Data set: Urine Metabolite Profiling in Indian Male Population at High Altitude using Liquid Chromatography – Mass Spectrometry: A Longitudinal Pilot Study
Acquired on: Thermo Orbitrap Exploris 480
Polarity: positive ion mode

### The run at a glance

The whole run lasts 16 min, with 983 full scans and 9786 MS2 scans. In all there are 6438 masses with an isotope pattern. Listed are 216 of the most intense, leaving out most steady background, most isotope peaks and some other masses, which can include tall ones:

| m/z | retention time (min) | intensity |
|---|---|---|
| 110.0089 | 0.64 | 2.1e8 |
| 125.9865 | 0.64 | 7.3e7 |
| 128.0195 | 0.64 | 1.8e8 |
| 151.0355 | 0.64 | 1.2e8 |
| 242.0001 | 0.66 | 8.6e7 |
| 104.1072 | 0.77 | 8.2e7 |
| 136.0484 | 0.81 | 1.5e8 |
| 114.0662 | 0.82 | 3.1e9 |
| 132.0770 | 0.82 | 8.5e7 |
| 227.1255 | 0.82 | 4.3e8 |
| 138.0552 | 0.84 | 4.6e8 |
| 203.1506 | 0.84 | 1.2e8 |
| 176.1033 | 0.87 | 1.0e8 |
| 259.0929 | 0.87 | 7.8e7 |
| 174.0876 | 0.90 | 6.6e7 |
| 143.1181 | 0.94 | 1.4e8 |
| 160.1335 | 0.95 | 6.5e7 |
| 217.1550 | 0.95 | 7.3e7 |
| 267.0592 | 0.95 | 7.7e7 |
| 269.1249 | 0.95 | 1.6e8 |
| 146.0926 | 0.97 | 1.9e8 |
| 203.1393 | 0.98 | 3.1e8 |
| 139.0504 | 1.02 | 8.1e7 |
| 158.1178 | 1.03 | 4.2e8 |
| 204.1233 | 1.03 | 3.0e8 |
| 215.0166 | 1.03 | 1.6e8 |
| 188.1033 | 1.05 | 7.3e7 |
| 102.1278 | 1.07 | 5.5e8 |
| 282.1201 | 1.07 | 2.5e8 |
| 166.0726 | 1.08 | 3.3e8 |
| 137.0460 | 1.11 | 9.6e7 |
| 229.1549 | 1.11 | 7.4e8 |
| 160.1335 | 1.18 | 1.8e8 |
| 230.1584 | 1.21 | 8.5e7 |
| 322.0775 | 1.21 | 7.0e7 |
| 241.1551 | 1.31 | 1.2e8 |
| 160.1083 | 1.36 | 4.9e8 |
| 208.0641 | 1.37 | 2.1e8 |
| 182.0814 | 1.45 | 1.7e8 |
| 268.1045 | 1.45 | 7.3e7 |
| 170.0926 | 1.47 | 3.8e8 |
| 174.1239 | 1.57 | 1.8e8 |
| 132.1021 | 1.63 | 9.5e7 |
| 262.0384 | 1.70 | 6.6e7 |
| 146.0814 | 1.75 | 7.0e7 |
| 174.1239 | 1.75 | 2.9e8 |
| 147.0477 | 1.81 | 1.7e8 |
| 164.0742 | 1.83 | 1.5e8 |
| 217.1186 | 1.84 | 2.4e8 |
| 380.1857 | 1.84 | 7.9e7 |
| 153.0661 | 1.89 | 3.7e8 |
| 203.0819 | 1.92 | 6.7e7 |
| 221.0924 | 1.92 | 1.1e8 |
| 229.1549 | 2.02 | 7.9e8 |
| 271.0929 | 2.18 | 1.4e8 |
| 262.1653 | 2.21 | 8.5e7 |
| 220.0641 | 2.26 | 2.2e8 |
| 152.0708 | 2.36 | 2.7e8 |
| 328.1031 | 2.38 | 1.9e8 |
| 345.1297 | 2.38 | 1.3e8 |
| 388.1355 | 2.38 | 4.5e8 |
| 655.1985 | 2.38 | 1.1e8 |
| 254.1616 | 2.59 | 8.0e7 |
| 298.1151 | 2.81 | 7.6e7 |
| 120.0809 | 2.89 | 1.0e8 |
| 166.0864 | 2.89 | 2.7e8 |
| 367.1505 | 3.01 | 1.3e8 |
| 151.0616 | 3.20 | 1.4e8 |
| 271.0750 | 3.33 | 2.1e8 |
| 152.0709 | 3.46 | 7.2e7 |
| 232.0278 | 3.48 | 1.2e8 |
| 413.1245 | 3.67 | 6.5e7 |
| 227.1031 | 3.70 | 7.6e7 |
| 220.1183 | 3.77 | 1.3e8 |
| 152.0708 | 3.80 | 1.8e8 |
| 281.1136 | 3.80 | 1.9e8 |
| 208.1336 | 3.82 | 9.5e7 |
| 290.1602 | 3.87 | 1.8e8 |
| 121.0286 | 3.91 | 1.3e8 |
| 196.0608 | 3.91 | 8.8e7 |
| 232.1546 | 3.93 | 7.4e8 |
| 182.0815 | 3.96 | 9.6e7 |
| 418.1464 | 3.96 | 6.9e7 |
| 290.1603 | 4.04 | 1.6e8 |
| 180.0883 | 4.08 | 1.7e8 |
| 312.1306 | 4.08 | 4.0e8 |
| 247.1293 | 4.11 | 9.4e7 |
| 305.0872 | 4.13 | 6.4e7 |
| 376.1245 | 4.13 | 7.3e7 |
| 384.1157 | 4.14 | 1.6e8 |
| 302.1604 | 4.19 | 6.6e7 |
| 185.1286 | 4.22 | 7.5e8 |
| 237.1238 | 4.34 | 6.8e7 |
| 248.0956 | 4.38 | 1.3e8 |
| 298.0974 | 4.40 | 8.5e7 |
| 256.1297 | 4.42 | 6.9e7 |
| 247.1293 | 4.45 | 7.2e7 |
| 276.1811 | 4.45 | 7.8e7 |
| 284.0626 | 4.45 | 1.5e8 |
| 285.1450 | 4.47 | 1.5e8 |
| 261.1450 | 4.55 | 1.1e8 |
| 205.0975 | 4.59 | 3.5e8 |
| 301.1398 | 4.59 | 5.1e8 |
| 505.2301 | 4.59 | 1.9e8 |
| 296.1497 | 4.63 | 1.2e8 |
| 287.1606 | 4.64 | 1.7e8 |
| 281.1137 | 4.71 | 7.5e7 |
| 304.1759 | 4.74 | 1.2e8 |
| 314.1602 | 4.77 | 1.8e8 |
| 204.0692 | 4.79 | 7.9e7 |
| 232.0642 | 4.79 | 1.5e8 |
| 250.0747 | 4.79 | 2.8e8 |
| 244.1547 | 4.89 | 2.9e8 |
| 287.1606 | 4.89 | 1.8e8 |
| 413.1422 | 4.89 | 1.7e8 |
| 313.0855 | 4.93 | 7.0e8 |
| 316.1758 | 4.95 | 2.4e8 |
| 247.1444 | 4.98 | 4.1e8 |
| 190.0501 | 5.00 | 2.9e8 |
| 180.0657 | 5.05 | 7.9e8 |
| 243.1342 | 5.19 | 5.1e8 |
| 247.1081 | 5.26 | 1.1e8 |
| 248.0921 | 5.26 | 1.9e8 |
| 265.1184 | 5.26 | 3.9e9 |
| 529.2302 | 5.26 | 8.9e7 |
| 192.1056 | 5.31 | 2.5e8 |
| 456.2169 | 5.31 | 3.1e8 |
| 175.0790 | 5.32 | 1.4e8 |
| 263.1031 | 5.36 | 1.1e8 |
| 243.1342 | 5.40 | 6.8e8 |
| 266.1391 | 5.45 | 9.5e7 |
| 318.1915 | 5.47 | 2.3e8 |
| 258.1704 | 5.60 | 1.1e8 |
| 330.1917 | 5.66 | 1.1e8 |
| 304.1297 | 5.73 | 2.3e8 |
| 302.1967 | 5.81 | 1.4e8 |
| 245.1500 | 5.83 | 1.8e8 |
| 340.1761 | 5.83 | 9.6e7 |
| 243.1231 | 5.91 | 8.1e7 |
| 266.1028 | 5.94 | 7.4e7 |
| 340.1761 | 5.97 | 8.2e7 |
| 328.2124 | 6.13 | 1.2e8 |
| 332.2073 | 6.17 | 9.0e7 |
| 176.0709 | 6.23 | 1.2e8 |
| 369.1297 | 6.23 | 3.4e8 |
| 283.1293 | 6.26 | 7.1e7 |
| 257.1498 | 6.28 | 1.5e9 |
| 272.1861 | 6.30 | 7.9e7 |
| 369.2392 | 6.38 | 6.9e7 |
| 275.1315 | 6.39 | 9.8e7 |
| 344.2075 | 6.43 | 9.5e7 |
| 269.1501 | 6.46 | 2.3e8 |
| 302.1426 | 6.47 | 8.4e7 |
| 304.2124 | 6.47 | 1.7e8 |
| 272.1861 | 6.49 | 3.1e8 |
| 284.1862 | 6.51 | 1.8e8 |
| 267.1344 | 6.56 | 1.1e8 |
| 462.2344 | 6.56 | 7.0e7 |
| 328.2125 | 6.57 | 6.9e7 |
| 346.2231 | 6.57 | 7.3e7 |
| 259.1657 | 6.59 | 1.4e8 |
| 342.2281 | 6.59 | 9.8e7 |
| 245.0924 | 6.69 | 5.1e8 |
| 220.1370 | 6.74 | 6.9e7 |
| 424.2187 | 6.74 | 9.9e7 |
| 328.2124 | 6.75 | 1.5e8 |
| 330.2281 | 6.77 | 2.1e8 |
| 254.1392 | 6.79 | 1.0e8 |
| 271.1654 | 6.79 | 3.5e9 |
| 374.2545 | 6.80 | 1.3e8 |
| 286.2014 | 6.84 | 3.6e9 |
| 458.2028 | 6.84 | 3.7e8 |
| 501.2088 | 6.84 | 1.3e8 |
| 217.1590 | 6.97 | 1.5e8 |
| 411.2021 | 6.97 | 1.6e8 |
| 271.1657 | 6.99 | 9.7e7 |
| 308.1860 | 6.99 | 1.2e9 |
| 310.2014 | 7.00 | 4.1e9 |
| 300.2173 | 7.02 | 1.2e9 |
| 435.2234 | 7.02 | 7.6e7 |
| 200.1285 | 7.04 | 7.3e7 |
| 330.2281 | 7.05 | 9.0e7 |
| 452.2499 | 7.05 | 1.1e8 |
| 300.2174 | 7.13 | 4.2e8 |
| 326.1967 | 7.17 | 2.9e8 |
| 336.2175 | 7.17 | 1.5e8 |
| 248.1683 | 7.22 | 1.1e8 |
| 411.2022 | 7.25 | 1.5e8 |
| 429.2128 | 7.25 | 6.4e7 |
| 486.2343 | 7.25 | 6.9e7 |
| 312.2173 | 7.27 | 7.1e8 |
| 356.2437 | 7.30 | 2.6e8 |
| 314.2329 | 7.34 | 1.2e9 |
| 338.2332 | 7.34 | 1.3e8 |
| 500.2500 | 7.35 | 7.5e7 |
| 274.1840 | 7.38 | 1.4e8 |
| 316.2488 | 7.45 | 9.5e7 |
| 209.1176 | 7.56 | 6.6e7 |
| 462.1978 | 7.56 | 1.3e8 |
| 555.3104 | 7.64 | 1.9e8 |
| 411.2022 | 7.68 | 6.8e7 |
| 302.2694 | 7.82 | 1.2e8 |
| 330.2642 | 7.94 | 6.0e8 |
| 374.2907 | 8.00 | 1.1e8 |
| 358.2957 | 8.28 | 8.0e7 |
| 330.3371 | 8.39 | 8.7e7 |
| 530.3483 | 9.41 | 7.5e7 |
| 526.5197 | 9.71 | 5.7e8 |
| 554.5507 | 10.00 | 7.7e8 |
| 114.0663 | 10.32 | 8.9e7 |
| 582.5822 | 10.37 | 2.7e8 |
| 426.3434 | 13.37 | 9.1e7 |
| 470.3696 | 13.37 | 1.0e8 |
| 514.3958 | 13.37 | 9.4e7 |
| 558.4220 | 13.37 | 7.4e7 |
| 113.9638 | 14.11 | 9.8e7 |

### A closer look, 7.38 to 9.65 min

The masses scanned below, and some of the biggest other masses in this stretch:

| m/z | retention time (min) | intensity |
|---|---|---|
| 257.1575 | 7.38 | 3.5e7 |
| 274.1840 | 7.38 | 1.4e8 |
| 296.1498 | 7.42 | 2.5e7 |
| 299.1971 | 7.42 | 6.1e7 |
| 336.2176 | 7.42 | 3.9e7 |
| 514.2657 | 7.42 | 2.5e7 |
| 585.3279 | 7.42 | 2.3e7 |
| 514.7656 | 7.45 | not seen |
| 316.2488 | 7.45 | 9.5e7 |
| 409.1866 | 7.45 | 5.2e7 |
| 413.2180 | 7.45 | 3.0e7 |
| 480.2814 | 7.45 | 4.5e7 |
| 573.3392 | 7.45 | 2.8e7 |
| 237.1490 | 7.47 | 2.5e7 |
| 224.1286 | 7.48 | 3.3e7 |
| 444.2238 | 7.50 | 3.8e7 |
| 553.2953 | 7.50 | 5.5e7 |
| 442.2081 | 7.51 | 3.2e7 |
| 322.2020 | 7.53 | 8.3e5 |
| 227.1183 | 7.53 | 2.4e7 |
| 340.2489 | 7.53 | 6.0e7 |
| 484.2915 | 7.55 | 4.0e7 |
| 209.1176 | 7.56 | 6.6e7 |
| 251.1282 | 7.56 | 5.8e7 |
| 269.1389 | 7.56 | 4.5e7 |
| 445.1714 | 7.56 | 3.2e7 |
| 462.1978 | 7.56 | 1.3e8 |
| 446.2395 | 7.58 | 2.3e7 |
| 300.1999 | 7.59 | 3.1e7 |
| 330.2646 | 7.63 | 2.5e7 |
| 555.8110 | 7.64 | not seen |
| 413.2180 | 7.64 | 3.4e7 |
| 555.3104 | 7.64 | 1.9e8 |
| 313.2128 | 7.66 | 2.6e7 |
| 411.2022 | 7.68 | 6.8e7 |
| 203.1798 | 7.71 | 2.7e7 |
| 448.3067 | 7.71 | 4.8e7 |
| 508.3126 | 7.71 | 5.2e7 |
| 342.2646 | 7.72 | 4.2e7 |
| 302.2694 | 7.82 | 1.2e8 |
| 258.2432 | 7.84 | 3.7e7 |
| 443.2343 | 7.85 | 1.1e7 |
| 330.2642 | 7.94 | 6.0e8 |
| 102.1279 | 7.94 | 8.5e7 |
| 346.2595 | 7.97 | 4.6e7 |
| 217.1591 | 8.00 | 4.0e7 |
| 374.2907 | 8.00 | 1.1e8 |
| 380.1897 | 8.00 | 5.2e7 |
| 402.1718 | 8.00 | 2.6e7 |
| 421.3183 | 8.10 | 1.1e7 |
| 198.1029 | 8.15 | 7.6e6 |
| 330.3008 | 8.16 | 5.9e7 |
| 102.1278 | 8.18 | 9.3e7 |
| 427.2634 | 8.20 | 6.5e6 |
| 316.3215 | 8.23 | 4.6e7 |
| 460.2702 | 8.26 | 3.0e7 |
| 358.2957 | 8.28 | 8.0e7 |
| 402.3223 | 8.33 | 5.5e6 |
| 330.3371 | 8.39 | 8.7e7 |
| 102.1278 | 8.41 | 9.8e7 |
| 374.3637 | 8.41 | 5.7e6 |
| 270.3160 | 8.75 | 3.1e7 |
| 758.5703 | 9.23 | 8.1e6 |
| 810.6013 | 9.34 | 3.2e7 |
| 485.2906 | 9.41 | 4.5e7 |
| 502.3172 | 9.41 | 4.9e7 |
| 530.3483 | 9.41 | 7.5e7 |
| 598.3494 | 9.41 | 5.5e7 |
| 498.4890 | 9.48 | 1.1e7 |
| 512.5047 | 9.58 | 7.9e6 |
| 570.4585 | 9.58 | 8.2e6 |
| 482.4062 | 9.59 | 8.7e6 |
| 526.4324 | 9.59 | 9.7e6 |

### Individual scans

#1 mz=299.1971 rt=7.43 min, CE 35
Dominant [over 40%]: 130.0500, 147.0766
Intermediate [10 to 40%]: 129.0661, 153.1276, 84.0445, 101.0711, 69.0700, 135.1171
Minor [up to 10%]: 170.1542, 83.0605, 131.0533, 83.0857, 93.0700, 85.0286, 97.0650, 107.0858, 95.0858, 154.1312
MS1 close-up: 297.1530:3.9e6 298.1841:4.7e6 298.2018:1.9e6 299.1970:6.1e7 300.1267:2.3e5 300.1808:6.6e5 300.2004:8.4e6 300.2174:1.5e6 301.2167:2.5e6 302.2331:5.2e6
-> Composition C15H27N2O4+; not identified further. Confidence 1.00. Class: Carboxylic acids and derivatives.

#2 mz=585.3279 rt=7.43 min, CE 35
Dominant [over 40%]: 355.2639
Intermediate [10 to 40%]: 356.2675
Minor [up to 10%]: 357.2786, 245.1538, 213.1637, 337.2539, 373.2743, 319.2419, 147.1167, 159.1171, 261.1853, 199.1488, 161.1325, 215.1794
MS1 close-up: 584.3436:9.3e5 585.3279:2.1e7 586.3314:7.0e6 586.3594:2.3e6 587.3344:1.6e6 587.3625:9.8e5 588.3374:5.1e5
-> [M+H]+ of Cholic acid glucuronide (C30H48O11); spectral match. CC(CCC(=O)O)C1CCC2C3C(O)CC4CC(OC5OC(C(=O)O)C(O)C(O)C5O)CCC4(C)C3CC(O)C12C A positional isomer or stereoisomer could give the same spectrum. Compound class: Steroids and steroid derivatives.

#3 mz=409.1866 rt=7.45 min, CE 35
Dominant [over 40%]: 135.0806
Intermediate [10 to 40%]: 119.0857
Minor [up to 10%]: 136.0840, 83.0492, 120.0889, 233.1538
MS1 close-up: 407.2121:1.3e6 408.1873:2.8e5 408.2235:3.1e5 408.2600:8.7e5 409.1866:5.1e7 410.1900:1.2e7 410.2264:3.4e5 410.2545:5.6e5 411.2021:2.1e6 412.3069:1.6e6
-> Likely formula C21H28O8 ([M+H]+, ion C21H29O8+). Confidence 0.77.

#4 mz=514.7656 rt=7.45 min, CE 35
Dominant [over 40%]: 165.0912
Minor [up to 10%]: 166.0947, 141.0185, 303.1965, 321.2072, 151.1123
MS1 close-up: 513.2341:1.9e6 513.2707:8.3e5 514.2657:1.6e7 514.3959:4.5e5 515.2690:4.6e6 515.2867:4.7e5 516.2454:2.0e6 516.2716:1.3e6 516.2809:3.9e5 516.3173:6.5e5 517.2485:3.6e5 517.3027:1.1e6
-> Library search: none. No confident formula. Low-mass fragments fit 165.0912 C10H13O2+, 141.0185 C6H5O4+.

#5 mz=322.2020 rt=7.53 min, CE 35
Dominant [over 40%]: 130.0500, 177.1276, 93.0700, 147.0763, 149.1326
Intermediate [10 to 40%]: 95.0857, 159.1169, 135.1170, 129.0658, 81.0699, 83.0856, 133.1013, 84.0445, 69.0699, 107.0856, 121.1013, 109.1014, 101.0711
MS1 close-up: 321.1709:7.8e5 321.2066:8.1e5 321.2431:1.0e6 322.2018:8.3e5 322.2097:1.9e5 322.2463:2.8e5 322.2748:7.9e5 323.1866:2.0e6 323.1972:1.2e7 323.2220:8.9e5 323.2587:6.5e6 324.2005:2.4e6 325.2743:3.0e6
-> Best ion formula, uncertain: C18H28NO4+. Confidence 0.81. The spectrum may be mixed.

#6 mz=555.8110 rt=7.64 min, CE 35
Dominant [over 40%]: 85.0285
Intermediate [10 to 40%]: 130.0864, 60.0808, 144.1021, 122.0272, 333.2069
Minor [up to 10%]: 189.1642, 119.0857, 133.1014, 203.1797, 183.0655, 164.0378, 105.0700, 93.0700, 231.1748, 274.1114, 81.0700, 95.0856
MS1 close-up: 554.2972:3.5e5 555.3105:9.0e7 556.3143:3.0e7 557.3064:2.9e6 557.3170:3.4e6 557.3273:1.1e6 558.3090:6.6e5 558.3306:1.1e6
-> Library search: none. No confident formula. Low-mass fragments fit 144.1021 C7H14NO2+, 130.0864 C6H12NO2+, 119.0857 C9H11+, 85.0285 C4H5O2+, 60.0808 C3H10N+. Often a marker: 85.0285 (the acylcarnitine marker); isomers are possible.

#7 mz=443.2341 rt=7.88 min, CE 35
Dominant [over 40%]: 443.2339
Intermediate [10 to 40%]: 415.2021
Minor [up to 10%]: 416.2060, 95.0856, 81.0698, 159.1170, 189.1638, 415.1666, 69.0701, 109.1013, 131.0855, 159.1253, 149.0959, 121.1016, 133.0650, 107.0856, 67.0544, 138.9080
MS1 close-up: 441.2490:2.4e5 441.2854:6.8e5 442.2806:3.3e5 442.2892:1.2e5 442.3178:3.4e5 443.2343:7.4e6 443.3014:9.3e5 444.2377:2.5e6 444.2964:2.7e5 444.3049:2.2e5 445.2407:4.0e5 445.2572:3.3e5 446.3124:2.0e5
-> Best ion formula, uncertain: C28H31N2O3+. Confidence 0.61.

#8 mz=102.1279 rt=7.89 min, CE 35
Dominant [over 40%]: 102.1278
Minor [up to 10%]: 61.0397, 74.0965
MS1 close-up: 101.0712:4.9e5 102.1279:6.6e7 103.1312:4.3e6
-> Composition C6H16N+; not identified further. This scan alone may not settle the call.

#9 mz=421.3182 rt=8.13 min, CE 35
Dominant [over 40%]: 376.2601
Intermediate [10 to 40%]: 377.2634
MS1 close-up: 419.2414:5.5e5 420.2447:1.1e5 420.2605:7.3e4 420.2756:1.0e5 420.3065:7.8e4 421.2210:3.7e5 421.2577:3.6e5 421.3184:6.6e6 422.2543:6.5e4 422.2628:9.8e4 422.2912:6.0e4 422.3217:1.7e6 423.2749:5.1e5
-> Best ion formula, uncertain: C23H41N4O3+. Confidence 0.51.

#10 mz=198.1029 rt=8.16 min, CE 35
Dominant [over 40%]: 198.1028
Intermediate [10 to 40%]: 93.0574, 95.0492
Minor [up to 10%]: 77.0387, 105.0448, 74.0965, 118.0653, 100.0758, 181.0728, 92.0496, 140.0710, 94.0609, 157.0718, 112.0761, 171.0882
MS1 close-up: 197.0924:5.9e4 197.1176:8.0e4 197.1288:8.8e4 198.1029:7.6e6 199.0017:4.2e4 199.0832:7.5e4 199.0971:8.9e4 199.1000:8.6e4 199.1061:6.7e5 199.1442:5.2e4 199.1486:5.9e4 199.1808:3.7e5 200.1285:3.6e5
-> [M+H]+ of C12H11N3, probably 4-Aminoazobenzene, Nc1ccc(N=Nc2ccccc2)cc1. Confidence 0.72. Class: Benzene and substituted derivatives.
Ranked candidates for C12H11N3 [M+H]+: 4-Aminoazobenzene, Nc1ccc(N=Nc2ccccc2)cc1: 0.72; 1,3-Diphenyltriazene, c1ccc(N=NNc2ccccc2)cc1: 0.08; none of these: 0.20

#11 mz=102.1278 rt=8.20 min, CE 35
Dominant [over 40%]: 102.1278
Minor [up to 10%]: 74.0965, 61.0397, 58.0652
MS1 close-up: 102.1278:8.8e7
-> Likely formula C6H15N ([M+H]+, ion C6H16N+). Confidence 0.78. Class: Organonitrogen compounds.
Ranked candidates for C6H15N [M+H]+: Triethylamine, CCN(CC)CC: 0.42; hexylamine, CCCCCCN: 0.12; none of these: 0.46

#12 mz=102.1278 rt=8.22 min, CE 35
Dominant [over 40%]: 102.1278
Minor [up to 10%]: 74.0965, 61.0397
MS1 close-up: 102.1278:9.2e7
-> Likely formula C6H15N ([M+H]+, ion C6H16N+). Confidence 0.73. Class: Organonitrogen compounds. This scan alone may not settle the call.
Ranked candidates for C6H15N [M+H]+: Triethylamine, CCN(CC)CC: 0.37; hexylamine, CCCCCCN: 0.11; none of these: 0.52

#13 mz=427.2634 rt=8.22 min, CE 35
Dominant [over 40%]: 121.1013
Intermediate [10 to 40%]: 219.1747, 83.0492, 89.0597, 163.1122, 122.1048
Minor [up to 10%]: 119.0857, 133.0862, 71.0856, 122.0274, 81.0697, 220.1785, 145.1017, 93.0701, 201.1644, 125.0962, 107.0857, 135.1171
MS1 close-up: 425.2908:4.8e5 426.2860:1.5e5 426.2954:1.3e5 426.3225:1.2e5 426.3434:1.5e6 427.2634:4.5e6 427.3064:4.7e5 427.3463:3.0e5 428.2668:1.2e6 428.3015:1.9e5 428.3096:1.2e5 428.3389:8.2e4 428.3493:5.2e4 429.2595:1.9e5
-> Best ion formula, uncertain: C22H39N2O4S+. Confidence 0.51.

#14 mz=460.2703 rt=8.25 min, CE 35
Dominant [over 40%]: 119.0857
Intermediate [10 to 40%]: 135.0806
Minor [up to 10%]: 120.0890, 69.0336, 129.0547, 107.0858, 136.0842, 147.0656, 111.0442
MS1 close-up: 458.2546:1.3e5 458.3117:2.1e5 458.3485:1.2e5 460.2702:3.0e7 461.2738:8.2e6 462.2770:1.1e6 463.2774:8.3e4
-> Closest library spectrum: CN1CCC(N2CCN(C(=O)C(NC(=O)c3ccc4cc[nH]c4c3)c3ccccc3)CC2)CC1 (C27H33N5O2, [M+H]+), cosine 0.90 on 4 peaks; too weak to name it. No confident formula. Low-mass fragments fit 135.0806 C9H11O+, 119.0857 C9H11+, 69.0336 C4H5O+.

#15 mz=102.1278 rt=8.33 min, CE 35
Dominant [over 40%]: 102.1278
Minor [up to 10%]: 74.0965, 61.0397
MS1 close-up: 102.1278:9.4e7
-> Likely formula C6H15N ([M+H]+, ion C6H16N+). Confidence 0.73. Class: Organonitrogen compounds. This scan alone may not settle the call.
Ranked candidates for C6H15N [M+H]+: Triethylamine, CCN(CC)CC: 0.43; hexylamine, CCCCCCN: 0.12; none of these: 0.45

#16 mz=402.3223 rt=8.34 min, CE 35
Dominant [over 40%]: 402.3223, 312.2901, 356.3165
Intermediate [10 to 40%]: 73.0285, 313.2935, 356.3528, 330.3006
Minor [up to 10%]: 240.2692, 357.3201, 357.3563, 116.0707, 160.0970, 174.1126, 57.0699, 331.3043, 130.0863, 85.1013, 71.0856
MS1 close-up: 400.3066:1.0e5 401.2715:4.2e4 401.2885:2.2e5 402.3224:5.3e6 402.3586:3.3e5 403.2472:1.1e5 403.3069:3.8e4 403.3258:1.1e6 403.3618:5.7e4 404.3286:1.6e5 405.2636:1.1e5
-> Best ion formula, uncertain: C22H44NO5+. Confidence 0.68.

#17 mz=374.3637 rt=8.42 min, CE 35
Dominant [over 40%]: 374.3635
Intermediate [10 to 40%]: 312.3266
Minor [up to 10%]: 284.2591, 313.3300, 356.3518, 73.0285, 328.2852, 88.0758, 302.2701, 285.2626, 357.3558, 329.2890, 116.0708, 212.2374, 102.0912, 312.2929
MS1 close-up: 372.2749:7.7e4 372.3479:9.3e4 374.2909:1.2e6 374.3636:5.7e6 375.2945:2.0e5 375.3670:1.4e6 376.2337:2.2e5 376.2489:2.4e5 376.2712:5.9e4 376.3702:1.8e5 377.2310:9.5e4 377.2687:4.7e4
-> [M+H]+ of C22H47NO3; a weak lead is 2-[hexadecyl-[2-(2-hydroxyethoxy)ethyl]amino]ethanol, CCCCCCCCCCCCCCCCN(CCO)CCOCCO or something close to it. Confidence 0.53.

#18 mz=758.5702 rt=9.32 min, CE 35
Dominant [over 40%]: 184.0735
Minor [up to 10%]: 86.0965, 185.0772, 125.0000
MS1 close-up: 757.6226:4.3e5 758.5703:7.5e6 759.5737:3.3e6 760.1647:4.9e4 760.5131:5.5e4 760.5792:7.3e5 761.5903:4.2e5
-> Tentatively the lipid PC 34:2 (C42H80NO8P, [M+H]+). Confidence 0.54.

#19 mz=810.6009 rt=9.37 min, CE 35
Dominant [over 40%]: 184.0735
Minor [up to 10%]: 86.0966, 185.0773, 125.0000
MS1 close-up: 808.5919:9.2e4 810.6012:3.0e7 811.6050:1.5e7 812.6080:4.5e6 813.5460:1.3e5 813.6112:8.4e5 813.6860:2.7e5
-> Likely formula C46H84NO8P ([M+H]+, ion C46H85NO8P+). Confidence 0.93. Class: Glycerophospholipids.

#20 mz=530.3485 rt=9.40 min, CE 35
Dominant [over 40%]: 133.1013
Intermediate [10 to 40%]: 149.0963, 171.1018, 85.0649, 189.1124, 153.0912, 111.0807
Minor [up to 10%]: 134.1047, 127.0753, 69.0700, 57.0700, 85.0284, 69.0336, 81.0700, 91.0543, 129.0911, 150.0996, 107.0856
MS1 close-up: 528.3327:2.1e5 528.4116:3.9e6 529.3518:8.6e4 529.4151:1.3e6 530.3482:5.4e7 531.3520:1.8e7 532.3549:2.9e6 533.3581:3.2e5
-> Composition C31H48NO6+; not identified further. Confidence 0.97. Class: Benzene and substituted derivatives.

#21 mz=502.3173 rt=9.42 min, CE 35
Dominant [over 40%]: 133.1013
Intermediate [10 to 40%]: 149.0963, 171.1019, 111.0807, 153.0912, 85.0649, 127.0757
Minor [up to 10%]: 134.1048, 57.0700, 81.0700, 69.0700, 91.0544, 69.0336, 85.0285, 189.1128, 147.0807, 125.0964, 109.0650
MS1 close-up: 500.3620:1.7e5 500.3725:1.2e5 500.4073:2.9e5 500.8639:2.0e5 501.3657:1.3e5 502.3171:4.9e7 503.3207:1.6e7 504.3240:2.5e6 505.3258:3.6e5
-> [M+NH4]+ of C29H40O6; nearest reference CCCc1ccc(C2OC(C(O)CO)C3OC(c4ccc(CCC)cc4)OC(CCC)C3O2)cc1, or a close isomer. Compound class: Benzenoids / Benzene and substituted derivatives.

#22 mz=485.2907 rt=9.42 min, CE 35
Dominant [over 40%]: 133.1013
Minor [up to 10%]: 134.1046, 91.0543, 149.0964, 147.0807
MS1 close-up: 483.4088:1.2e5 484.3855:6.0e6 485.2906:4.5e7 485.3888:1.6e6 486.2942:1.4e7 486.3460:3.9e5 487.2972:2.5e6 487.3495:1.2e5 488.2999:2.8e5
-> Comes out with scan 21, and the two masses fit one molecule, C29H40O6, as [M+NH4]+ there and [M+H]+ here. Level 3: C29H40O6 | [M+H]+ | CCCc1ccc(C2OC(C(O)CO)C3OC(c4ccc(CCC)cc4)OC(CCC)C3O2)cc1 or isomer. Belongs to Benzene and substituted derivatives.

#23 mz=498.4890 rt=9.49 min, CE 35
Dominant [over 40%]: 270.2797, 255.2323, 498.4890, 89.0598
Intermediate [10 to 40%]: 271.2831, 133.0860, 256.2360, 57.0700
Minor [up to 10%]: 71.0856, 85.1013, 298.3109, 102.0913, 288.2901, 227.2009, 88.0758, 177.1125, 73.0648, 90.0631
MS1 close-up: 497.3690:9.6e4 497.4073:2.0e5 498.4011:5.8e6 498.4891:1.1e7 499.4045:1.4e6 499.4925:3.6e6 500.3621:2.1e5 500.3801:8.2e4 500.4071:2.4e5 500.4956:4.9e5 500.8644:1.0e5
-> Composition C31H64NO3+; not identified further. Confidence 0.95.
Ranked candidates for C31H64NO3 [M]+: CCCCCCCCCCCCCC(=O)OCC[N+](C)(CCO)CCCCCCCCCCCC (in silico): 0.13; none of these: 0.87

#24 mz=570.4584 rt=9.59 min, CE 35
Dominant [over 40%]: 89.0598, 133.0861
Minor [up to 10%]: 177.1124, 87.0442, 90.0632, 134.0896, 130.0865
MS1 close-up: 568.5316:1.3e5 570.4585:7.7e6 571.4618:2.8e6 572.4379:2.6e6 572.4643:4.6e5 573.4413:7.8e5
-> Likely formula C29H60O9 ([M+NH4]+, ion C29H64NO9+). Confidence 0.95. Class: Organooxygen compounds.
Ranked candidates for C29H60O9 [M+NH4]+: CCCCCCCCCCCC(C)OCCOCCOCCOCCOCCOCCOCCOCCO: 0.26; CCCCCCCCCCCCCOCCOCCOCCOCCOCCOCCOCCOCCO: 0.14; CCCCCCCCCCC(CC)OCCOCCOCCOCCOCCOCCOCCOCCO (in silico): 0.04; CCCCCCC(CCCCCC)OCCOCCOCCOCCOCCOCCOCCOCCO (in silico): 0.03; none of these: 0.53

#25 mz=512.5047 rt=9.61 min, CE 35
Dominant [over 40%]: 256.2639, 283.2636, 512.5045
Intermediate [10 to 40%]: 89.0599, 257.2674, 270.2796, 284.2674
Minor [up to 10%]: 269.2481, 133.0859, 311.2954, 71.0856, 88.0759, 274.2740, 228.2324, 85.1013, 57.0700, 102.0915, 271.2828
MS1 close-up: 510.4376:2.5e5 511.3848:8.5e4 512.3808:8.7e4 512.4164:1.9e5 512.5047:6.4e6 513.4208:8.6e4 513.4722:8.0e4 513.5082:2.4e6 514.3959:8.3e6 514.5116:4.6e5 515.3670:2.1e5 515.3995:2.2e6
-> Composition C32H66NO3+; not identified further. This scan alone may not settle the call. Confidence 0.97.

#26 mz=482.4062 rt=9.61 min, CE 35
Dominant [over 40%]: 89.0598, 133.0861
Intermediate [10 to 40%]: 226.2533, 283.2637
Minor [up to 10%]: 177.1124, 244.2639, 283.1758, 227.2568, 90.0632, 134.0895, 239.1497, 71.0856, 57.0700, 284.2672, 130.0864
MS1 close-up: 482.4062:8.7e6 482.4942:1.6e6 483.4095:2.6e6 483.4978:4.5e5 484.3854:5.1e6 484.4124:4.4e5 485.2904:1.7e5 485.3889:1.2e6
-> Composition C25H56NO7+; not identified further. Confidence 1.00. Class: Organooxygen compounds.

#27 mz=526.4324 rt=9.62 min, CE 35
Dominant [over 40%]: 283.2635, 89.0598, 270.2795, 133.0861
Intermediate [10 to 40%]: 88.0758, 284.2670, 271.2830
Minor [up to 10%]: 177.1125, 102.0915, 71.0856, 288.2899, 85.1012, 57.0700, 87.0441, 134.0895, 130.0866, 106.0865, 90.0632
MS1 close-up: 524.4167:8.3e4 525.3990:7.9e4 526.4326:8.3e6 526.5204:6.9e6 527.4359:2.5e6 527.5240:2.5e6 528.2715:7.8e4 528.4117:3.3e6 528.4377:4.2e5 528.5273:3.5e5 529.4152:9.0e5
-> Composition C27H60NO8+; not identified further. Confidence 0.96. Class: Organooxygen compounds.

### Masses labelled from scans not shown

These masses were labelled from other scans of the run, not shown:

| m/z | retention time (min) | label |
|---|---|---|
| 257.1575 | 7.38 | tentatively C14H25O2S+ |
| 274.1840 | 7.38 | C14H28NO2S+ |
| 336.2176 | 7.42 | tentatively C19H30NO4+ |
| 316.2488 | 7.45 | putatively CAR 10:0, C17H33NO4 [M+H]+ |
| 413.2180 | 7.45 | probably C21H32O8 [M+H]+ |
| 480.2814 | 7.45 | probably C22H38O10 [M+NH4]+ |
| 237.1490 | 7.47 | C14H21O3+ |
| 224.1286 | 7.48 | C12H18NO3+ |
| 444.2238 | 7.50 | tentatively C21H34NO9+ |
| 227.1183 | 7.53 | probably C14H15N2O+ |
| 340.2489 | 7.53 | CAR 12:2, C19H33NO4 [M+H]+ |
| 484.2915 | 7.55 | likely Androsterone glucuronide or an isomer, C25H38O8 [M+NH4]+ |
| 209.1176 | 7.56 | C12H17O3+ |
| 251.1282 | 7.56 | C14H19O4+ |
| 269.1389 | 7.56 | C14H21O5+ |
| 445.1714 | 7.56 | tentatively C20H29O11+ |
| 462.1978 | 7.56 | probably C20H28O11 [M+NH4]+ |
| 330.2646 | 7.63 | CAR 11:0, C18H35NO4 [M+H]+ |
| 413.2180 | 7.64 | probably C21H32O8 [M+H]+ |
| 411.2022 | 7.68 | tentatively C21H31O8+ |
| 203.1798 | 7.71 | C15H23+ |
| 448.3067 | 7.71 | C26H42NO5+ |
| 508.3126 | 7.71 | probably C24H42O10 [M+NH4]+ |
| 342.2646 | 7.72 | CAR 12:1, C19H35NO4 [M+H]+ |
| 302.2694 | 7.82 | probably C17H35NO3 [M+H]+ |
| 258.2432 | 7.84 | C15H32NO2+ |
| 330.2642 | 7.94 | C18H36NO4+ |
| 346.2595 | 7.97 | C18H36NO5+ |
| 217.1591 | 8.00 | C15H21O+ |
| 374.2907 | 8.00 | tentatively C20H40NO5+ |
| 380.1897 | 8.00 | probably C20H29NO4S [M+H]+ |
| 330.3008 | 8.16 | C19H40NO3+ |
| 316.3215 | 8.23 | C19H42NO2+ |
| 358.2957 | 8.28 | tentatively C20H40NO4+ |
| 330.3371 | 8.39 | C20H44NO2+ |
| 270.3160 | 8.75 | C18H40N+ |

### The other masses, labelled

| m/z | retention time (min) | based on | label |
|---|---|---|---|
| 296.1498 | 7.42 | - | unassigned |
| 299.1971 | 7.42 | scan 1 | C15H27N2O4+ |
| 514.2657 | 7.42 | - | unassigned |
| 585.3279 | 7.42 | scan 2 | putatively Cholic acid glucuronide or an isomer, C30H48O11 [M+H]+ |
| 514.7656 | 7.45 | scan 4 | unassigned |
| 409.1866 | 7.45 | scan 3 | probably C21H28O8 [M+H]+ |
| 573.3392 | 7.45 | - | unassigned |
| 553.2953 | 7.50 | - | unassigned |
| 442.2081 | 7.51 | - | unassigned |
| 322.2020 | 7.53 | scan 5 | tentatively C18H28NO4+ (the spectrum may be mixed) |
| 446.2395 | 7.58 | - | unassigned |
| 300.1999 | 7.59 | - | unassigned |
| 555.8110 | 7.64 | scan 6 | unassigned |
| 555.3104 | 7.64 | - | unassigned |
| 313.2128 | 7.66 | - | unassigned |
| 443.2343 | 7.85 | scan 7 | tentatively C28H31N2O3+ |
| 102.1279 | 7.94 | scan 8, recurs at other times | probably C6H16N+ (perhaps background, or a peak's tail) |
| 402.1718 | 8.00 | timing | probably [M+Na]+ of the molecule that gives 380.1897 (C20H29NO4S) |
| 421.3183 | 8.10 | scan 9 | tentatively C23H41N4O3+ |
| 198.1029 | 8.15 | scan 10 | likely 4-Aminoazobenzene, C12H11N3 [M+H]+, usually a lab contaminant |
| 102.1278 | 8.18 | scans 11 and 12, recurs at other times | probably C6H15N [M+H]+ (perhaps background, or a peak's tail) |
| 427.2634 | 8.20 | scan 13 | tentatively C22H39N2O4S+ |
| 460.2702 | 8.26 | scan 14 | unassigned |
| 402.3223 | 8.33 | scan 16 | tentatively C22H44NO5+ |
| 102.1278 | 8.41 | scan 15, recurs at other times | probably C6H15N [M+H]+ (perhaps background, or a peak's tail) |
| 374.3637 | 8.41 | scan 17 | tentatively 2-[hexadecyl-[2-(2-hydroxyethoxy)ethyl]amino]ethanol or an isomer, C22H47NO3 [M+H]+, usually a lab contaminant |
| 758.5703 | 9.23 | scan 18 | tentatively PC 34:2, C42H80NO8P [M+H]+ |
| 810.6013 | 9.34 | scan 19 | probably C46H84NO8P [M+H]+ |
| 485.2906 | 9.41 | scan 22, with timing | probably [M+H]+ of the molecule that gives 502.3172 (C29H40O6) |
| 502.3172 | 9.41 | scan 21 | tentatively CCCc1ccc(C2OC(C(O)CO)C3OC(c4ccc(CCC)cc4)OC(CCC)C3O2)cc1 or an isomer, C29H40O6 [M+NH4]+ |
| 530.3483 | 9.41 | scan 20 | C31H48NO6+ |
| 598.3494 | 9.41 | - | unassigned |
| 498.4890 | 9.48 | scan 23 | C31H64NO3+ |
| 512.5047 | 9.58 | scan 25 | probably C32H66NO3+ |
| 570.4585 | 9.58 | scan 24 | probably C29H60O9 [M+NH4]+ |
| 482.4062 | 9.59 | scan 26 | C25H56NO7+ |
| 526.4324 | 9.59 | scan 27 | C27H60NO8+ |

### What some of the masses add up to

- At 8.00 min, 2 masses probably come from one molecule, C20H29NO4S: 380.1897 [M+H]+ and 402.1718 [M+Na]+.
- At 9.41 min, 2 masses probably come from one molecule, tentatively CCCc1ccc(C2OC(C(O)CO)C3OC(c4ccc(CCC)cc4)OC(CCC)C3O2)cc1 or an isomer (C29H40O6): 502.3172 [M+NH4]+ and 485.2906 [M+H]+.